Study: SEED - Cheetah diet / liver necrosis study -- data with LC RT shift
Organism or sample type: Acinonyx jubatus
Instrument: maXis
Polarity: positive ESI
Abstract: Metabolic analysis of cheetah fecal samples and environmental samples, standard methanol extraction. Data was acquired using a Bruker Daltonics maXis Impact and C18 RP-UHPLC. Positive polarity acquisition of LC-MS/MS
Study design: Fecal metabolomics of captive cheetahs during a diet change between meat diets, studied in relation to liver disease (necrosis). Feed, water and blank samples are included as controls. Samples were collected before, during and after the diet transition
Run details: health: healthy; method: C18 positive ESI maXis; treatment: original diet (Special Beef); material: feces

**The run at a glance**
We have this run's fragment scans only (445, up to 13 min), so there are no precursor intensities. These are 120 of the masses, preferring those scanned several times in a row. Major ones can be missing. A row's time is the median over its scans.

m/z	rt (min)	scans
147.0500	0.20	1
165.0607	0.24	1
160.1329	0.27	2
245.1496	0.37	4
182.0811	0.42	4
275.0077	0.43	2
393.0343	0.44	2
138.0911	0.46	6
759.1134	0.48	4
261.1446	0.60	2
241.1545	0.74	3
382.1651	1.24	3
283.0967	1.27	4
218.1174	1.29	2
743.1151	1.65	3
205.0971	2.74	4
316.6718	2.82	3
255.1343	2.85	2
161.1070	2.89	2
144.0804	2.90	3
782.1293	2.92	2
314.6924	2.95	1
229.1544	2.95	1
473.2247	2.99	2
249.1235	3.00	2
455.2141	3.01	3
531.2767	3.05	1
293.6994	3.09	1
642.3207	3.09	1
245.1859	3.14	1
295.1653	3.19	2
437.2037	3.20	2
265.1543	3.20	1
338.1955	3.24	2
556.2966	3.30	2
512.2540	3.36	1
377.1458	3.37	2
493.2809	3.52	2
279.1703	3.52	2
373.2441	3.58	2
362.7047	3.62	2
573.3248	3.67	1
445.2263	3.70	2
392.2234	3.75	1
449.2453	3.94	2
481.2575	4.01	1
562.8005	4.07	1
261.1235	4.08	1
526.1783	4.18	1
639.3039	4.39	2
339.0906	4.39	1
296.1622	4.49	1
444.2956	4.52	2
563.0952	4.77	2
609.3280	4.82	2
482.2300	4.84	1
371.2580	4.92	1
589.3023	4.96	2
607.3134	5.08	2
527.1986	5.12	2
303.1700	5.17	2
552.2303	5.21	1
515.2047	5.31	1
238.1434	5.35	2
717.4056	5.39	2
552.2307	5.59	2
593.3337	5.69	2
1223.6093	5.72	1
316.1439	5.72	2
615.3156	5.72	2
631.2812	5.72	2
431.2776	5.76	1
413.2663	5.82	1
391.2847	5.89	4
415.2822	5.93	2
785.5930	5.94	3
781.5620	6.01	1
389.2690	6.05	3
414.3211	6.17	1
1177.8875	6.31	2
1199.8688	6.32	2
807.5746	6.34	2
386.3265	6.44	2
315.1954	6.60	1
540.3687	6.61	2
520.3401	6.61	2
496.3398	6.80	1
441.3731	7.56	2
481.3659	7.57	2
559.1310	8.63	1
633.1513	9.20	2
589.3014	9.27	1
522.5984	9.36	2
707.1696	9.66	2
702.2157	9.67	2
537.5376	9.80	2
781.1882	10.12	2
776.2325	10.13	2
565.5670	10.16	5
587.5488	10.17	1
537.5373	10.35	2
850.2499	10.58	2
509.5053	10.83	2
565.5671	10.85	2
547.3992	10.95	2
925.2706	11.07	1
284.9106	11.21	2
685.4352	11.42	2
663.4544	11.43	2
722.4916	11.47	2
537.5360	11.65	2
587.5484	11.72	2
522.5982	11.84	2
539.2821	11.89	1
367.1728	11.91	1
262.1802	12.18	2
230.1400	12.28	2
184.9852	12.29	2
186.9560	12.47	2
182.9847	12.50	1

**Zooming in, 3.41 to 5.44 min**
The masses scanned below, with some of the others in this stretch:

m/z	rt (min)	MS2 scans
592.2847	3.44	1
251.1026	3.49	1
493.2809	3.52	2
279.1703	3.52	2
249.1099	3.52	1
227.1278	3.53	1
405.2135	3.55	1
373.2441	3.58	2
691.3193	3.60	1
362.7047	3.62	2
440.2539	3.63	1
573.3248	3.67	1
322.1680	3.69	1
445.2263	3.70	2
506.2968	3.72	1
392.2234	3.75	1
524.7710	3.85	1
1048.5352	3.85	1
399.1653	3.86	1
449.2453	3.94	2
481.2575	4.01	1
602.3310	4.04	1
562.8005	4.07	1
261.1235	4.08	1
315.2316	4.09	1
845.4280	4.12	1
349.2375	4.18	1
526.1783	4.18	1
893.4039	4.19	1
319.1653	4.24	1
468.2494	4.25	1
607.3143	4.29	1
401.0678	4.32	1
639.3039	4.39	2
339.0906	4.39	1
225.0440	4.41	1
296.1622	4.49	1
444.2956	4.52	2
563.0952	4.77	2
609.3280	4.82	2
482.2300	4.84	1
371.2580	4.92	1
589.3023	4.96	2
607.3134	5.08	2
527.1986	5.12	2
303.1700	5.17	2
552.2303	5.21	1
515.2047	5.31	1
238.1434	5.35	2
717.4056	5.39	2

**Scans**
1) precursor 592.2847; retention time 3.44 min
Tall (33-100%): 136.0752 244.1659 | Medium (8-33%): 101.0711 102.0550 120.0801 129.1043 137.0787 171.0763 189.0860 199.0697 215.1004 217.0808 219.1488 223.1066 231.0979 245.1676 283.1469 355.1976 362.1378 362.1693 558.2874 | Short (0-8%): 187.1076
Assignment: By mass alone: 171.0763 C7H11N2O3+, 136.0752 C8H10NO+, 120.0801 C8H10N+, 102.0550 C4H8NO2+, 101.0711 C4H9N2O+.

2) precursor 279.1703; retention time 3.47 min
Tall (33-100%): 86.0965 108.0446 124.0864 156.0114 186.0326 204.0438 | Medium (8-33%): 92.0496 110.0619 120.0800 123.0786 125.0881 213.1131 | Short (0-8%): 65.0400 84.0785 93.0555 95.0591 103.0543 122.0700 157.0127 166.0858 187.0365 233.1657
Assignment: Peaks explained: 108.0446 C6H6NO+, 86.0965 C5H12N+. Tentative composition C15H23N2O3+. Much of the strong signal is not assigned to this ion.

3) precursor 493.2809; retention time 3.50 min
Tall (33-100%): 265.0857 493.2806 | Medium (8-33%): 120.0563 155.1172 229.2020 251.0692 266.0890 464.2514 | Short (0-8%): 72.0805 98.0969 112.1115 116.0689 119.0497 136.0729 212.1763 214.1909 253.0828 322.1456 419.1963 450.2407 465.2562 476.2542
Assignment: Assigned ions: 265.0857 C17H13O3+, 229.2020 C11H25N4O+, 155.1172 C8H15N2O+. Ion C28H37N4O4+, likely [M+H]+ of C28H36N4O4; structure open. Estimated probability 0.92.
Candidates for C28H36N4O4 [M+H]+, with the chance of each:
  27% O=C1C2c3cc(ccc3OC2c2ccc(O)cc2)C2CC(O)=NCCCN1CCCCNCCCN2
  15% O=C1CC2NCCCNCCCCN(CCCN1)C(=O)C=Cc1ccc(O)c(c1)Oc1ccc2cc1
  14% O=C1CC2NCCCNCCCCN(CCCN1)C(=O)C1c3c(cccc32)OC1c1ccc(O)cc1
  44% not listed

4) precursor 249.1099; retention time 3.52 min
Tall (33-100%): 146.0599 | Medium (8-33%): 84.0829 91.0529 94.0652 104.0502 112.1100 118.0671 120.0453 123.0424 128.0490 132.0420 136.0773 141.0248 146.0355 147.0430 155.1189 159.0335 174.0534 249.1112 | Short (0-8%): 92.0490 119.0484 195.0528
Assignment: Composition C12H18NaO4+; not identified further. This ion alone may not settle the call. Much of the strong signal is not assigned to this ion.

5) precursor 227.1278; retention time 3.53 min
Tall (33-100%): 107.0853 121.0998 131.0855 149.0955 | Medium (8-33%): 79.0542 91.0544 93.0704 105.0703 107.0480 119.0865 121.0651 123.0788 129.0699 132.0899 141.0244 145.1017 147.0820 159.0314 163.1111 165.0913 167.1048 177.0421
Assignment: Assigned product ions: 149.0955 C10H13O+, 145.1017 C11H13+, 131.0855 C10H11+, 107.0853 C8H11+. Tentatively 12-hydroxyjasmonic acid, O=C(O)CC1CCC(=O)C1CC=CCCO (C12H18O4, [M+H]+). Estimated probability 0.53. Likely class: Fatty Acyls.
Candidates for C12H18O4 [M+H]+, with the chance of each:
  53% 12-hydroxyjasmonic acid, O=C(O)CC1CCC(=O)C1CC=CCCO
  7% 4'-hydroxyjasmonic acid, CC(O)C=CCC1C(=O)CCC1CC(=O)O
  3% 8-hydroxyjasmonic acid, CCC=CC(O)C1C(=O)CCC1CC(=O)O
  37% not listed

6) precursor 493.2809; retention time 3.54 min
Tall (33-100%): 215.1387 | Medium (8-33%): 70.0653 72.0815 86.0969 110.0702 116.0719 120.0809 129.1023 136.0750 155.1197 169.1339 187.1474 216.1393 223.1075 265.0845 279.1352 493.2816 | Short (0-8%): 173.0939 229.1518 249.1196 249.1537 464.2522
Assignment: [M+H]+ of C28H36N4O4; a weak lead is O=C1C2c3cc(ccc3OC2c2ccc(O)cc2)C2CC(O)=NCCCN1CCCCNCCCN2 or something close to it. This scan alone may not settle the call. Estimated probability 0.51.
Candidates for C28H36N4O4 [M+H]+, with the chance of each:
  31% O=C1C2c3cc(ccc3OC2c2ccc(O)cc2)C2CC(O)=NCCCN1CCCCNCCCN2
  11% O=C1CC2NCCCNCCCCN(CCCN1)C(=O)C=Cc1ccc(O)c(c1)Oc1ccc2cc1
  10% O=C1CC2NCCCNCCCCN(CCCN1)C(=O)C1c3c(cccc32)OC1c1ccc(O)cc1
  5% O=C1CC2NCCCCNCCCN(CCCN1)C(=O)C1c3cc2ccc3OC1c1ccc(O)cc1
  43% not listed

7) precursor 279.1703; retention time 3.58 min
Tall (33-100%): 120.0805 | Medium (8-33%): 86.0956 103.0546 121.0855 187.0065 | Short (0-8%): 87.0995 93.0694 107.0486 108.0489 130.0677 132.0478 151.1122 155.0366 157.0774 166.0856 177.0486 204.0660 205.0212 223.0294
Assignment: Assigned product ions: 120.0805 C8H10N+, 86.0956 C5H12N+. [M+H]+ of C15H22N2O3; a weak lead is H-Phe-Leu-OH, CC(C)CC(NC(=O)C(N)Cc1ccccc1)C(=O)O or something close to it. Estimated probability 0.53. Likely class: Carboxylic acids and derivatives.

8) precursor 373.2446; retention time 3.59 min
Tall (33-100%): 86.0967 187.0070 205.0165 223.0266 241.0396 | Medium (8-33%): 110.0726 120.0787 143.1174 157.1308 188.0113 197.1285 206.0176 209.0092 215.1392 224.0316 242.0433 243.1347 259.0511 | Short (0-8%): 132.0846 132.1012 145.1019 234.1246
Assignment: Composition C17H33N4O5+; not identified further. This scan alone may not settle the call. Much of the strong signal is not assigned to this ion.

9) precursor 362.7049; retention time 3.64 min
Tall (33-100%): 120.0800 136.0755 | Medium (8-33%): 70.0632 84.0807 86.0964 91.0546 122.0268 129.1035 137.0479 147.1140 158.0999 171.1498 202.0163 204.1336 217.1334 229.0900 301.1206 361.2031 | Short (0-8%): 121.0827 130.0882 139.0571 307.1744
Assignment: By mass alone: 136.0755 C8H10NO+, 91.0546 C7H7+, 86.0964 C5H12N+, 84.0807 C5H10N+.

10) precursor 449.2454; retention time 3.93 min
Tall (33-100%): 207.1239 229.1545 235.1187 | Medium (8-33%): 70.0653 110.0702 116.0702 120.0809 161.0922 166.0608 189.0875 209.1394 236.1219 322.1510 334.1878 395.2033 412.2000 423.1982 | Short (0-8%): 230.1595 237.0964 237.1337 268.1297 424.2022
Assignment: Likely magnesium adduct ion: MgC17H37N4O8+. Estimated probability 0.81.

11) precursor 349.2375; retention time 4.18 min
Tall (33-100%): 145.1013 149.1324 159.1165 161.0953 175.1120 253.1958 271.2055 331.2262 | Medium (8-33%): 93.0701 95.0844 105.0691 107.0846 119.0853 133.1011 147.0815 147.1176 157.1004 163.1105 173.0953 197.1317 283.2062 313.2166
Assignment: Fragments: 331.2262 C21H31O3+, 271.2055 C19H27O+, 175.1120 C12H15O+, 161.0953 C11H13O+, 149.1324 C11H17+, 145.1013 C11H13+. Ion C21H33O4+, likely [M+H]+ of C21H32O4; structure open. Estimated probability 0.81. Likely class: Steroids and steroid derivatives.
Candidates for C21H32O4 [M+H]+, with the chance of each:
  44% CC(=O)C1(O)CCC2C3CCC4CC(O)CCC4(C)C3C(=O)CC21C
  30% Alfadolone, CC12CC(=O)C3C(CCC4CC(O)CCC43C)C1CCC2C(=O)CO
  6% CC(=O)C1(O)CCC2C3CC(=O)C4CC(O)CCC4(C)C3CCC21C
  20% not listed

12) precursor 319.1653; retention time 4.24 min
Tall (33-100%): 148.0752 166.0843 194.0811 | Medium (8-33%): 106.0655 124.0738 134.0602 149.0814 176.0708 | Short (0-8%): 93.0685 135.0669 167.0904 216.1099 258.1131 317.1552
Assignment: Assigned product ions: 194.0811 C10H12NO3+, 176.0708 C10H10NO2+, 148.0752 C9H10NO+. Ion C17H23N2O4+, likely [M+H]+ of C17H22N2O4; structure open. Estimated probability 0.87.

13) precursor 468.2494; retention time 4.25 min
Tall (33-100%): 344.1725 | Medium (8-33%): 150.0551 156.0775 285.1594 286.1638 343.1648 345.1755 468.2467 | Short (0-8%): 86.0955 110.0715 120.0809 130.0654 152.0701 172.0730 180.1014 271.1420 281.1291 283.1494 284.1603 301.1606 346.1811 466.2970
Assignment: Tentative composition C26H34N3O5+. This scan alone may not settle the call. Estimated probability 0.75.

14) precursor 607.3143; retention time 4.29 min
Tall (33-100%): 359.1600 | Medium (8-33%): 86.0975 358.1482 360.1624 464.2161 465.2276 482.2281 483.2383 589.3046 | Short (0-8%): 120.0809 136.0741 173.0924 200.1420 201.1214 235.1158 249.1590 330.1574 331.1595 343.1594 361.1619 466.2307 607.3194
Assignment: Assigned product ions: 482.2281 C26H32N3O6+, 465.2276 C28H33O6+, 464.2161 C26H30N3O5+, 359.1600 C19H23N2O5+. Ion C33H43N4O7+, likely [M+H]+ of C33H42N4O7; structure open. Estimated probability 0.89. Likely class: Tetrapyrroles and derivatives.

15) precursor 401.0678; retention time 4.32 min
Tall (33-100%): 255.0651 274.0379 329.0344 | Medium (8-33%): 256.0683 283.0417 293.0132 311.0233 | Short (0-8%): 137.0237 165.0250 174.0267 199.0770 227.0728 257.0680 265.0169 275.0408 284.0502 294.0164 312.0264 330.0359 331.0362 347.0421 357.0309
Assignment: Ranked ion formulas (unconfirmed): C14H18N4O6PS+ 0.11.

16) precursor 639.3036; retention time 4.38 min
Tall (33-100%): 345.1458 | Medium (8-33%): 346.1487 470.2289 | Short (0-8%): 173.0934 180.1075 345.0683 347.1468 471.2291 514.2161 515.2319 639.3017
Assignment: Ion C33H43N4O9+, likely [M+H]+ of C33H42N4O9; structure open. Estimated probability 0.77. Likely class: Tetrapyrroles and derivatives.

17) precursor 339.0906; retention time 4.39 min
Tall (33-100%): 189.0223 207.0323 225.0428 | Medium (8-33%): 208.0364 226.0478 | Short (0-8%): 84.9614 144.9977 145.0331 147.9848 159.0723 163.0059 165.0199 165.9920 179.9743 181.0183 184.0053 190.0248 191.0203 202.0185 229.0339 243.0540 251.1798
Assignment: Likely siloxane background ion. Estimated probability 0.95.

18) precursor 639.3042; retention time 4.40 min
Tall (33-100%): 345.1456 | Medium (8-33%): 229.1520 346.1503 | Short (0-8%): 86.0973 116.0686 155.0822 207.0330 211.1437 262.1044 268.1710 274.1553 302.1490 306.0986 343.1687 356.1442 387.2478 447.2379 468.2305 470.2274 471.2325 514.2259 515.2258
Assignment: Assigned product ions: 470.2274 C25H32N3O6+, 387.2478 C19H35N2O6+, 302.1490 C16H20N3O3+. Ion C33H43N4O9+, likely [M+H]+ of C33H42N4O9; structure open.

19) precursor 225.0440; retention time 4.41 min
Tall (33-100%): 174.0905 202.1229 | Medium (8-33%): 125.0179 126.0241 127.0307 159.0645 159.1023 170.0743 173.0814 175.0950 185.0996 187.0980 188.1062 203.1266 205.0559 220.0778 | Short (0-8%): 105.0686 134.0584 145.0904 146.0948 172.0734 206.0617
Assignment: Tentative composition C16H5N2+. Possibly formed in the source. Much of the strong signal is not assigned to this ion.

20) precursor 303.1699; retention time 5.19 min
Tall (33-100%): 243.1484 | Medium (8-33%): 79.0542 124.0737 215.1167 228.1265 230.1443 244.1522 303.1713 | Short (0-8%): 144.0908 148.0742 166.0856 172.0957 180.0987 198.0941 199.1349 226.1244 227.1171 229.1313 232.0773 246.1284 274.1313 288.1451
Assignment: Peaks explained: 243.1484 C15H19N2O+, 227.1171 C14H15N2O+, 215.1167 C13H15N2O+, 172.0957 C8H14NO3+, 166.0856 C9H12NO2+, 79.0542 C6H7+. [M+H]+ of C17H22N2O3; a weak lead is CCC1=C(C)C(=O)NC1=Cc1[nH]c(C)c(CCC(=O)O)c1C or something close to it. Estimated probability 0.51. Likely class: Tetrapyrroles and derivatives.
Candidates for C17H22N2O3 [M+H]+, with the chance of each:
  20% CCC1=C(C)C(=O)NC1=Cc1[nH]c(C)c(CCC(=O)O)c1C
  4% CCC1=C(CC)C(=Cc2[nH]cc(CCC(=O)O)c2C)NC1=O
  3% CCC1=C(C)C(=O)NC1=Cc1cc(C)c(CCCC(=O)O)[nH]1
  73% not listed

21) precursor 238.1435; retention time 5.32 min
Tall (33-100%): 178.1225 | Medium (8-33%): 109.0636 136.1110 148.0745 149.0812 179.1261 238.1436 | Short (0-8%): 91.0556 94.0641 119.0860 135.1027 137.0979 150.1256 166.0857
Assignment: Ion C13H20NO3+, likely [M+H]+ of C13H19NO3; structure open. This scan alone may not settle the call. Estimated probability 0.83.

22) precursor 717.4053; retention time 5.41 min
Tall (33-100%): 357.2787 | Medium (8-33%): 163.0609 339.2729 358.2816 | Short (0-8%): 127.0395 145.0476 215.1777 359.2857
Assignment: Tentative composition C36H61O14+. This ion alone may not settle the call. Estimated probability 0.71.

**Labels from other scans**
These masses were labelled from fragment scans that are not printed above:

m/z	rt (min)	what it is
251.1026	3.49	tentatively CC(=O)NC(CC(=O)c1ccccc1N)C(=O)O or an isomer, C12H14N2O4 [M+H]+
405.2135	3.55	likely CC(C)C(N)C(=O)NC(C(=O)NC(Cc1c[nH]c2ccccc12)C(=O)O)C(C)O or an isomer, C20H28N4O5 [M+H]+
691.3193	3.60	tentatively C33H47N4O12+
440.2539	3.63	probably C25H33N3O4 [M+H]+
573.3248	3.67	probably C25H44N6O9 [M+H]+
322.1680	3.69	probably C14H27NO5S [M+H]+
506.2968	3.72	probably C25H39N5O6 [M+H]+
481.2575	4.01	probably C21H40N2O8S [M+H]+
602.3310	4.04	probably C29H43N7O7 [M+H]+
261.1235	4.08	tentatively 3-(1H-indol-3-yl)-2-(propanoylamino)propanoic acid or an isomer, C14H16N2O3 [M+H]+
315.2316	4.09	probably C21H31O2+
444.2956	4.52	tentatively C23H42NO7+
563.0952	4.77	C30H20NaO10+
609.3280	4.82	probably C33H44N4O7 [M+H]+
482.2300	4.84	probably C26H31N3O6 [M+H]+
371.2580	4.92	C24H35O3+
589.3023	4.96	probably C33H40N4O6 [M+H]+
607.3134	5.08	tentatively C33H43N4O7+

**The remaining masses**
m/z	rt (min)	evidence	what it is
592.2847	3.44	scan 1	unlabelled
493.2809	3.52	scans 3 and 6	tentatively O=C1C2c3cc(ccc3OC2c2ccc(O)cc2)C2CC(O)=NCCCN1CCCCNCCCN2 or an isomer, C28H36N4O4 [M+H]+
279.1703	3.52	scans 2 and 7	tentatively H-Phe-Leu-OH or an isomer, C15H22N2O3 [M+H]+
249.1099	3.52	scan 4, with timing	probably [M+Na]+ of the molecule that gives 227.1278 (tentatively 12-hydroxyjasmonic acid)
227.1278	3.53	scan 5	tentatively 12-hydroxyjasmonic acid, C12H18O4 [M+H]+
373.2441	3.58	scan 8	probably C17H33N4O5+ (the spectrum may be mixed)
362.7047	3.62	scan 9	unlabelled
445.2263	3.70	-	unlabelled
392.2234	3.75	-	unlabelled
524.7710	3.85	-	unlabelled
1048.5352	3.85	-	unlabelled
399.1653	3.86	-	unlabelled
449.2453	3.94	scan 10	probably a magnesium adduct ion
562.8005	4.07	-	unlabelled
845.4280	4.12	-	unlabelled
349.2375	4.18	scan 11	probably C21H32O4 [M+H]+
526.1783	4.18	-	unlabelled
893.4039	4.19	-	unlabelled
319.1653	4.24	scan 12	probably C17H22N2O4 [M+H]+
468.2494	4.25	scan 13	tentatively C26H34N3O5+
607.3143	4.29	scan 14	probably C33H42N4O7 [M+H]+
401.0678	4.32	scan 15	unlabelled
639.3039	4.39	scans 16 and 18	probably C33H42N4O9 [M+H]+
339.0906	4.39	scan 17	probably a siloxane background ion
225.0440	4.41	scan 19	tentatively C16H5N2+ (the spectrum may be mixed)
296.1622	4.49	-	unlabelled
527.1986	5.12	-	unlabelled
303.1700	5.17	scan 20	tentatively CCC1=C(C)C(=O)NC1=Cc1[nH]c(C)c(CCC(=O)O)c1C or an isomer, C17H22N2O3 [M+H]+
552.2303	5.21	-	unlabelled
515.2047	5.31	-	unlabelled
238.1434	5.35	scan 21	probably C13H19NO3 [M+H]+
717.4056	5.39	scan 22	tentatively C36H61O14+

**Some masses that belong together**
- At 3.53 min, 2 masses probably come from one molecule, tentatively 12-hydroxyjasmonic acid (C12H18O4): 227.1278 [M+H]+ and 249.1099 [M+Na]+.